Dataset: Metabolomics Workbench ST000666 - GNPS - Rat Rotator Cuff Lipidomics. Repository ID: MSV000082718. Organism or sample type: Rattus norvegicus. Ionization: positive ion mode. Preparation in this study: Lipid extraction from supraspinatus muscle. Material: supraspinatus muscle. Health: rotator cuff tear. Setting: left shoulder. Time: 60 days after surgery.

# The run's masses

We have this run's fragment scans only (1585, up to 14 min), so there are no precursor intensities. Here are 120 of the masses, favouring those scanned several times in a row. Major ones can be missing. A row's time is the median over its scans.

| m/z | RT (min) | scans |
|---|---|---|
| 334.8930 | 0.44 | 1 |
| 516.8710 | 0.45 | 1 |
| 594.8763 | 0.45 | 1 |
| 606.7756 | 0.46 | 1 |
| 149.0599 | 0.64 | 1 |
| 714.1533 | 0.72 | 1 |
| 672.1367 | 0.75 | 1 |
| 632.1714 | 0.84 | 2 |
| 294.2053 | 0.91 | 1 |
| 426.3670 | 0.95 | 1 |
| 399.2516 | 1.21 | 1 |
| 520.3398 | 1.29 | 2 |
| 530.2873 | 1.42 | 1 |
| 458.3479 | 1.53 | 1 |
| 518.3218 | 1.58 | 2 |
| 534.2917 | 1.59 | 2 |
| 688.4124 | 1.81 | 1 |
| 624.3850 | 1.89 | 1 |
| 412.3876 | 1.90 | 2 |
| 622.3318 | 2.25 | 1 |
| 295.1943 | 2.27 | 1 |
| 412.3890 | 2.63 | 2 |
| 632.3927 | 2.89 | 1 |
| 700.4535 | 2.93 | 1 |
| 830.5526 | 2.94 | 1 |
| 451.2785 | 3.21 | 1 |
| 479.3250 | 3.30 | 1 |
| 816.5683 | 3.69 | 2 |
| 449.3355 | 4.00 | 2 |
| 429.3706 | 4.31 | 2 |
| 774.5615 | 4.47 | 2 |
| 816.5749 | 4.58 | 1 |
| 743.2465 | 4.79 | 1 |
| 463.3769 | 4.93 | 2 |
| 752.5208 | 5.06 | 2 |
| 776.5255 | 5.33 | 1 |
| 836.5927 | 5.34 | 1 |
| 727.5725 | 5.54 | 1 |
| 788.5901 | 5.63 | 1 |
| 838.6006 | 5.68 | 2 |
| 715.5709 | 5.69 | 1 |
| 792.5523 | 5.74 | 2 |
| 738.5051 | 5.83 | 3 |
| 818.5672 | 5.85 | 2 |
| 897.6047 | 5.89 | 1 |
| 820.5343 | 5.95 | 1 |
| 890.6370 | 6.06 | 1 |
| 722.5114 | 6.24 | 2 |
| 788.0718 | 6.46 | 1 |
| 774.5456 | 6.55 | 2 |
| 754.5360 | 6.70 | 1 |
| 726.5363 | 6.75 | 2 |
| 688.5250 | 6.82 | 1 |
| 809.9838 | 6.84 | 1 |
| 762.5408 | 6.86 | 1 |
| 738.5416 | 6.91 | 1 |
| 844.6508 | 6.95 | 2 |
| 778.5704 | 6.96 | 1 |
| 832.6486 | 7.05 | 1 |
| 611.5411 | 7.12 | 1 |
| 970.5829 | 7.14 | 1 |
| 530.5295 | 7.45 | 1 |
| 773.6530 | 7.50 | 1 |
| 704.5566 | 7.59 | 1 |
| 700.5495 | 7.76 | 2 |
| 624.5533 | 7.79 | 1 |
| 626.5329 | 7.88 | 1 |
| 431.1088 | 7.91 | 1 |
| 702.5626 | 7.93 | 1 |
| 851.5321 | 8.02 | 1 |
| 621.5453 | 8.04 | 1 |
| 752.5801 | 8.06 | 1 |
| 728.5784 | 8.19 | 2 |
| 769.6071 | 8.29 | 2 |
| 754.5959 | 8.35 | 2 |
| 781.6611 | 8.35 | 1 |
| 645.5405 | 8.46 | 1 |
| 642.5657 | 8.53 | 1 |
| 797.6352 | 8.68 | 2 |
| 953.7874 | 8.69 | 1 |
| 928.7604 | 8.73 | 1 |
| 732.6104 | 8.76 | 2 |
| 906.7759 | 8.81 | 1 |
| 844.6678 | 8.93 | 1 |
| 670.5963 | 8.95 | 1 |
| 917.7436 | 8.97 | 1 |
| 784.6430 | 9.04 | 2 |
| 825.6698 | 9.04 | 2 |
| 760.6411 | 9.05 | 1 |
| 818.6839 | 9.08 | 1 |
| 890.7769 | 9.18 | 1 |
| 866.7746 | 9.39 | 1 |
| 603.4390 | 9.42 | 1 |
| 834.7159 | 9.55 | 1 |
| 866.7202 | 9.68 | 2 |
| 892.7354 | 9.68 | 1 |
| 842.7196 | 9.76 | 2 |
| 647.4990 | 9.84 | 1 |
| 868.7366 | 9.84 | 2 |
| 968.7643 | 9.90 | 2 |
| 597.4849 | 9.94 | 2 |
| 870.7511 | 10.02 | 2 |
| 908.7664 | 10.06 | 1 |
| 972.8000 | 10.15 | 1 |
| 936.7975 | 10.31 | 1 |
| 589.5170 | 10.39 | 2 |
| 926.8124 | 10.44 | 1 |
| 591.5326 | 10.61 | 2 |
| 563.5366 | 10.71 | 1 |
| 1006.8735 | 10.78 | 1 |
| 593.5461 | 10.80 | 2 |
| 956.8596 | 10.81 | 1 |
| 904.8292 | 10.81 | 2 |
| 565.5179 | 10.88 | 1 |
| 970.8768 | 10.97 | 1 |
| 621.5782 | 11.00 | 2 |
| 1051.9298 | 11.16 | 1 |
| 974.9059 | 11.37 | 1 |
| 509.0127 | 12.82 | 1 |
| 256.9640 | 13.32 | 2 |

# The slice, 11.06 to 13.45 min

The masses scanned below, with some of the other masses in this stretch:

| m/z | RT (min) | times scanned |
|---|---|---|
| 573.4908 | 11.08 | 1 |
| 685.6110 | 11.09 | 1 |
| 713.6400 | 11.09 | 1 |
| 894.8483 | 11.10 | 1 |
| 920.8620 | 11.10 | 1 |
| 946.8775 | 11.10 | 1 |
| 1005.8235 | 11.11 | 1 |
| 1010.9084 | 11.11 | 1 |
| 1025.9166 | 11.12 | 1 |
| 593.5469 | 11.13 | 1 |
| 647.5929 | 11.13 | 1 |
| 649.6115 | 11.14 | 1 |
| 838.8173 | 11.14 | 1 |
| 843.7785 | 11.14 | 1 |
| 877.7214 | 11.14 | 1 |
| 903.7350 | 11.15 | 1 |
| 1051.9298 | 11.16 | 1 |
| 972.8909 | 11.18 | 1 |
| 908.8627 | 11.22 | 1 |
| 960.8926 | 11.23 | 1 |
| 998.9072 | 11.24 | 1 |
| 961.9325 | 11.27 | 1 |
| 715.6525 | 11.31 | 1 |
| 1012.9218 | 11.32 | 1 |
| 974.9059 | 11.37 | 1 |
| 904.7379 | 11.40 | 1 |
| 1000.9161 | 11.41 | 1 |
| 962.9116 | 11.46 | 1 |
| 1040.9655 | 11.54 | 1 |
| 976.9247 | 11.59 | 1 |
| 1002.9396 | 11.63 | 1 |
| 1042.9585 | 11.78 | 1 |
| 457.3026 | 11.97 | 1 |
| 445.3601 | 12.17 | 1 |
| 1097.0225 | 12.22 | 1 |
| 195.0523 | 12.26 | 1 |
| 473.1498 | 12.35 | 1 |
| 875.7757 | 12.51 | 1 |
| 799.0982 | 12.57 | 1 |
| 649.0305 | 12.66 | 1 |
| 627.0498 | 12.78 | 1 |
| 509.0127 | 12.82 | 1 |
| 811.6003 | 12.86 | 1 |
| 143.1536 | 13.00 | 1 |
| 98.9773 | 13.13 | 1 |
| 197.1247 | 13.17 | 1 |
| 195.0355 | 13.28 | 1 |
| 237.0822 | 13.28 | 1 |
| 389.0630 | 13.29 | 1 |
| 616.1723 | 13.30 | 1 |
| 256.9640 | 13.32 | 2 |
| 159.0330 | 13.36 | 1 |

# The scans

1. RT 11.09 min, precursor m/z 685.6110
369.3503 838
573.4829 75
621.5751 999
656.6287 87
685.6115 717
Tentative composition C45H81O4+.

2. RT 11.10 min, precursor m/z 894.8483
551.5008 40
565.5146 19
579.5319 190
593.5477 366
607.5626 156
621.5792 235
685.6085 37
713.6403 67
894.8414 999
Level 3: TG 53:0 | C56H108O6 | [M+NH4]+.
Fragment ions: 551.5008 = C35H67O4+ | 579.5319 = C37H71O4+ | 593.5477 = C38H73O4+ | 607.5626 = C39H75O4+ | 621.5792 = C40H77O4+ | 894.8414 = C56H112NO6+ (precursor)

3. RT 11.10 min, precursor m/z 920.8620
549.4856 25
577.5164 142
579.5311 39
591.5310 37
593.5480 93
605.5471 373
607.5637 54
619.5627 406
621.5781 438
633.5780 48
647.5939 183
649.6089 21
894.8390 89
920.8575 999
triacylglycerol; TG 55:1; C58H110O6; [M+NH4]+.
Fragment ions: 549.4856 = C35H65O4+ | 577.5164 = C37H69O4+ | 579.5311 = C37H71O4+ | 591.5310 = C38H71O4+ | 593.5480 = C38H73O4+ | 605.5471 = C39H73O4+ | 607.5637 = C39H75O4+ | 619.5627 = C40H75O4+ | 621.5781 = C40H77O4+ | 633.5780 = C41H77O4+ | 647.5939 = C42H79O4+ | 649.6089 = C42H81O4+ | 920.8575 = C58H114NO6+ (precursor)

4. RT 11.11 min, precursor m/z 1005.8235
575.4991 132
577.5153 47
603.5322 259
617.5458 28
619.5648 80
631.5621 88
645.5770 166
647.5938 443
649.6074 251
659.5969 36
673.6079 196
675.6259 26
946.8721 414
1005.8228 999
Tentative composition C63H114KO6+.
Fragment ions: 575.4991 = C39H68K+ | 603.5322 = C39H71O4+ | 617.5458 = C42H74K+ | 619.5648 = C40H75O4+ | 645.5770 = C44H78K+ | 649.6074 = C44H82K+ | 659.5969 = C43H79O4+ | 673.6079 = C46H82K+ | 675.6259 = C44H83O4+ | 1005.8228 = C63H114KO6+ (precursor)

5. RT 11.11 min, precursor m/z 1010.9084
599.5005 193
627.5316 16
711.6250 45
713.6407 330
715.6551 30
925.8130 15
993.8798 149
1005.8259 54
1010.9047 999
[M+NH4]+ of TG 62:5, C65H116O6 (rule-based lipid annotation).
Fragment ions: 599.5005 = C39H67O4+ | 627.5316 = C41H71O4+ | 711.6250 = C47H83O4+ | 713.6407 = C47H85O4+ | 715.6551 = C47H87O4+ | 993.8798 = C65H117O6+ (loss of NH3) | 1010.9047 = C65H120NO6+ (precursor)

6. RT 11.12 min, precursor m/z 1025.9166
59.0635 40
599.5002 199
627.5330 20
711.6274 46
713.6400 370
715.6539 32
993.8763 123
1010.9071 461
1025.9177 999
Tentative composition C65H121N2O6+. Another ion of the same compound would help confirm this.
Fragment ions: 715.6539 = C42H87N2O6+ | 993.8763 = C64H115NO6+• | 1025.9177 = C65H121N2O6+ (precursor)

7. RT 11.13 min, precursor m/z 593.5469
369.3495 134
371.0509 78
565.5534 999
Neutral losses: CO to 565.5534. Formula candidates: C38H73O4+ 0.47.

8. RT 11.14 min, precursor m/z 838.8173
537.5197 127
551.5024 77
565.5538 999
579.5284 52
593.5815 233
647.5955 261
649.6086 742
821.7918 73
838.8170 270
Ion formula C53H108NO5+; adduct and structure open. A better scan would help confirm this.

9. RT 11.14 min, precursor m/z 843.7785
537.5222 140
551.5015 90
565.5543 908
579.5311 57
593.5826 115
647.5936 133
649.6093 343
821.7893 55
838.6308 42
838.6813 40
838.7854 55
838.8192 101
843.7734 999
Tentative composition C55H103O5+.
Fragment ions: 537.5222 = C35H69O3+ | 551.5015 = C35H67O4+ | 565.5543 = C37H73O3+ | 579.5311 = C37H71O4+ | 647.5936 = C42H79O4+ | 649.6093 = C42H81O4+ | 843.7734 = C55H103O5+ (precursor)

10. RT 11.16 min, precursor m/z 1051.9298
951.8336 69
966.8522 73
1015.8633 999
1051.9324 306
Tentative composition C67H123N2O6+. Another ion of the same compound would help confirm this. Much of the strong signal is not assigned to this ion.

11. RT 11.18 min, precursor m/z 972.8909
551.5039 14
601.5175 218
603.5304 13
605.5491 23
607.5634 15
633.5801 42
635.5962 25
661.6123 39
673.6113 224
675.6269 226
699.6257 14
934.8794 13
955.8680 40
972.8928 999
Lipid: TG 59:3 (C62H114O6, [M+NH4]+).
Fragment ions: 551.5039 = C35H67O4+ | 601.5175 = C39H69O4+ | 605.5491 = C39H73O4+ | 607.5634 = C39H75O4+ | 633.5801 = C41H77O4+ | 635.5962 = C41H79O4+ | 661.6123 = C43H81O4+ | 673.6113 = C44H81O4+ | 675.6269 = C44H83O4+ | 699.6257 = C46H83O4+ | 934.8794 = C59H116NO6+ (loss of C3H2) | 955.8680 = C62H115O6+ (loss of NH3) | 972.8928 = C62H118NO6+ (precursor)

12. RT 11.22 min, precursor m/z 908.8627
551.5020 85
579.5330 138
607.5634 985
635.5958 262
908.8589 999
[M+NH4]+ of TG 54:0, C57H110O6 (rule-based lipid annotation).
Fragment ions: 551.5020 = C35H67O4+ | 579.5330 = C37H71O4+ | 607.5634 = C39H75O4+ | 635.5958 = C41H79O4+ | 908.8589 = C57H114NO6+ (precursor)

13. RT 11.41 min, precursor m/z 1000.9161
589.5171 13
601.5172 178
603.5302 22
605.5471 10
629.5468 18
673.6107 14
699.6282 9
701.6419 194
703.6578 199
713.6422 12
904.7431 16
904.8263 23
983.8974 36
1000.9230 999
Tentative composition C64H122NO6+.
Fragment ions: 589.5171 = C38H69O4+ | 601.5172 = C39H69O4+ | 605.5471 = C39H73O4+ | 629.5468 = C41H73O4+ | 673.6107 = C44H81O4+ | 699.6282 = C46H83O4+ | 701.6419 = C46H85O4+ | 703.6578 = C46H87O4+ | 713.6422 = C47H85O4+ | 904.8263 = C61H108O4+• | 983.8974 = C64H119O6+ (loss of NH3) | 1000.9230 = C64H122NO6+ (precursor)

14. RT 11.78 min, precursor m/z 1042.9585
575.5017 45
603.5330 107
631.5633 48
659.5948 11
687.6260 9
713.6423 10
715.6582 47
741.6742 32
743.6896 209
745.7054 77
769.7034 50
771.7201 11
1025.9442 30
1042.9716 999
Tentative composition C67H126NO6+.

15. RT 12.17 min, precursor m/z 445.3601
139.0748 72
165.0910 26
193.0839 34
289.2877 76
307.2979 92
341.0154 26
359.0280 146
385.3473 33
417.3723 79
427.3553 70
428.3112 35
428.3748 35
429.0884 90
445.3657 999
No annotation.

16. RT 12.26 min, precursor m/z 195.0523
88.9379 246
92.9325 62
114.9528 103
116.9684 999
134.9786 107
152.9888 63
Reads as inorganic or metal-containing ion.

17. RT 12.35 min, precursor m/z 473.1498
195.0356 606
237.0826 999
Formula candidates: C18H25N4O11+ 0.11.

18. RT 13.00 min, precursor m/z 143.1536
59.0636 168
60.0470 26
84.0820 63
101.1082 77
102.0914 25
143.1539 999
Tentative composition C8H19N2+. The call may need more than this one scan.

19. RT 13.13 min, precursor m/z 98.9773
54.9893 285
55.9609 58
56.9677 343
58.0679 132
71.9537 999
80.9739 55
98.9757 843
Reads as inorganic or metal-containing ion.

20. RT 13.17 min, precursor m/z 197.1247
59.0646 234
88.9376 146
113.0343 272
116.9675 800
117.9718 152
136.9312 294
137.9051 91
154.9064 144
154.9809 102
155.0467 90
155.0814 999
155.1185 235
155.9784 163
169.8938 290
No annotation.

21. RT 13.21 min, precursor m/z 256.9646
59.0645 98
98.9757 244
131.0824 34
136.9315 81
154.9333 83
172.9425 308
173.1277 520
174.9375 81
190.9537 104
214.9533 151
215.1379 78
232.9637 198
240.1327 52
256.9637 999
Reads as inorganic or metal-containing ion.

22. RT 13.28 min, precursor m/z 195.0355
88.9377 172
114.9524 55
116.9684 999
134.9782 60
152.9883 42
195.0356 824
Reads as inorganic or metal-containing ion.

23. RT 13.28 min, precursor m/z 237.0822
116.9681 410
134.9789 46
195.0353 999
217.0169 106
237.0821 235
Reads as inorganic or metal-containing ion.

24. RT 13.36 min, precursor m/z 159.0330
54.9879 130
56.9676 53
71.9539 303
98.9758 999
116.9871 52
Reads as inorganic or metal-containing ion.

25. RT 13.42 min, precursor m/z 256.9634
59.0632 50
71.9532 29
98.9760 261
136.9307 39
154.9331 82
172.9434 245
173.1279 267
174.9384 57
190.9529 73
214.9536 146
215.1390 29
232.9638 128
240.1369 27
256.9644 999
Reads as inorganic or metal-containing ion.

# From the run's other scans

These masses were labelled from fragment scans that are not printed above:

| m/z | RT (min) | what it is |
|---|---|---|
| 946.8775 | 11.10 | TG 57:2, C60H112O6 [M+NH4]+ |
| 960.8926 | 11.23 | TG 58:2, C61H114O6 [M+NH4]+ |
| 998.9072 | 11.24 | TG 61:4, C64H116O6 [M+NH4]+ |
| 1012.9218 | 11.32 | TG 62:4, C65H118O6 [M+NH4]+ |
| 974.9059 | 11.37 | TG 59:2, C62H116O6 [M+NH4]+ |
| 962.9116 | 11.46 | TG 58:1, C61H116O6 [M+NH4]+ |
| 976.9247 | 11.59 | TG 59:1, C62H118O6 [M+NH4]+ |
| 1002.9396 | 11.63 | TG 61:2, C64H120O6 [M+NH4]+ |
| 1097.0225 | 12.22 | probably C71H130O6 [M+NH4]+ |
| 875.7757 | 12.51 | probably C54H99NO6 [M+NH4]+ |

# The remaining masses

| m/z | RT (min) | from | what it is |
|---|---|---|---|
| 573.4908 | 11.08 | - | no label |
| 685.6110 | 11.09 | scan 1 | tentatively C45H81O4+ |
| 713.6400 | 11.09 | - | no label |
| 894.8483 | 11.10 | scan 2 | TG 53:0, C56H108O6 [M+NH4]+ |
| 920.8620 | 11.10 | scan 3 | TG 55:1, C58H110O6 [M+NH4]+ |
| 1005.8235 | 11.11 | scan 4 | tentatively C63H114KO6+ |
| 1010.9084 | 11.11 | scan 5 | TG 62:5, C65H116O6 [M+NH4]+ |
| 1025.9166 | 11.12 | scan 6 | tentatively C65H121N2O6+ |
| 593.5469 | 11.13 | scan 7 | no label |
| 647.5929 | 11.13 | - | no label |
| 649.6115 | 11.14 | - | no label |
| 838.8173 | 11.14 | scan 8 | probably C53H108NO5+ |
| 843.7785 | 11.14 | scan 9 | tentatively C55H103O5+ |
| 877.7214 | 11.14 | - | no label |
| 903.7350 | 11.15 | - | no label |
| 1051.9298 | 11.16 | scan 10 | tentatively C67H123N2O6+ (the spectrum may be mixed) |
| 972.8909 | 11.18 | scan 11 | TG 59:3, C62H114O6 [M+NH4]+ |
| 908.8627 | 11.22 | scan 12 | TG 54:0, C57H110O6 [M+NH4]+ |
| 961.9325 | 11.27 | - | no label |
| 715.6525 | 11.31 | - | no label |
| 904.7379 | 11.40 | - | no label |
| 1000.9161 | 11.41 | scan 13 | tentatively C64H122NO6+ |
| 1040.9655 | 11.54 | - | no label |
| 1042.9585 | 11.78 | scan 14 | perhaps an isotope peak of C67H126NO6+ |
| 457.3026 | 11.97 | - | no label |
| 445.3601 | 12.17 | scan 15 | no label |
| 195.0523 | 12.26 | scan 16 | probably an inorganic or metal-containing ion |
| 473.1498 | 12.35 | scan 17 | no label |
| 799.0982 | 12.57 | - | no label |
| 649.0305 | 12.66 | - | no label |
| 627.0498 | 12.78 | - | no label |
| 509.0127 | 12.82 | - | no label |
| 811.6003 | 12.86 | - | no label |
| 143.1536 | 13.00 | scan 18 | tentatively C8H19N2+ |
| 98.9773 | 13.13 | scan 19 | probably an inorganic or metal-containing ion |
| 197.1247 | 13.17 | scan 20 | no label |
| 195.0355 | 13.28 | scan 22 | probably an inorganic or metal-containing ion |
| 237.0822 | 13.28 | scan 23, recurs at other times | probably an inorganic or metal-containing ion (perhaps background, or a peak's tail) |
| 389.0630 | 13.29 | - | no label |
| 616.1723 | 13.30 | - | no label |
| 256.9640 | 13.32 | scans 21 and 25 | probably an inorganic or metal-containing ion |
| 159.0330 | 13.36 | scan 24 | probably an inorganic or metal-containing ion |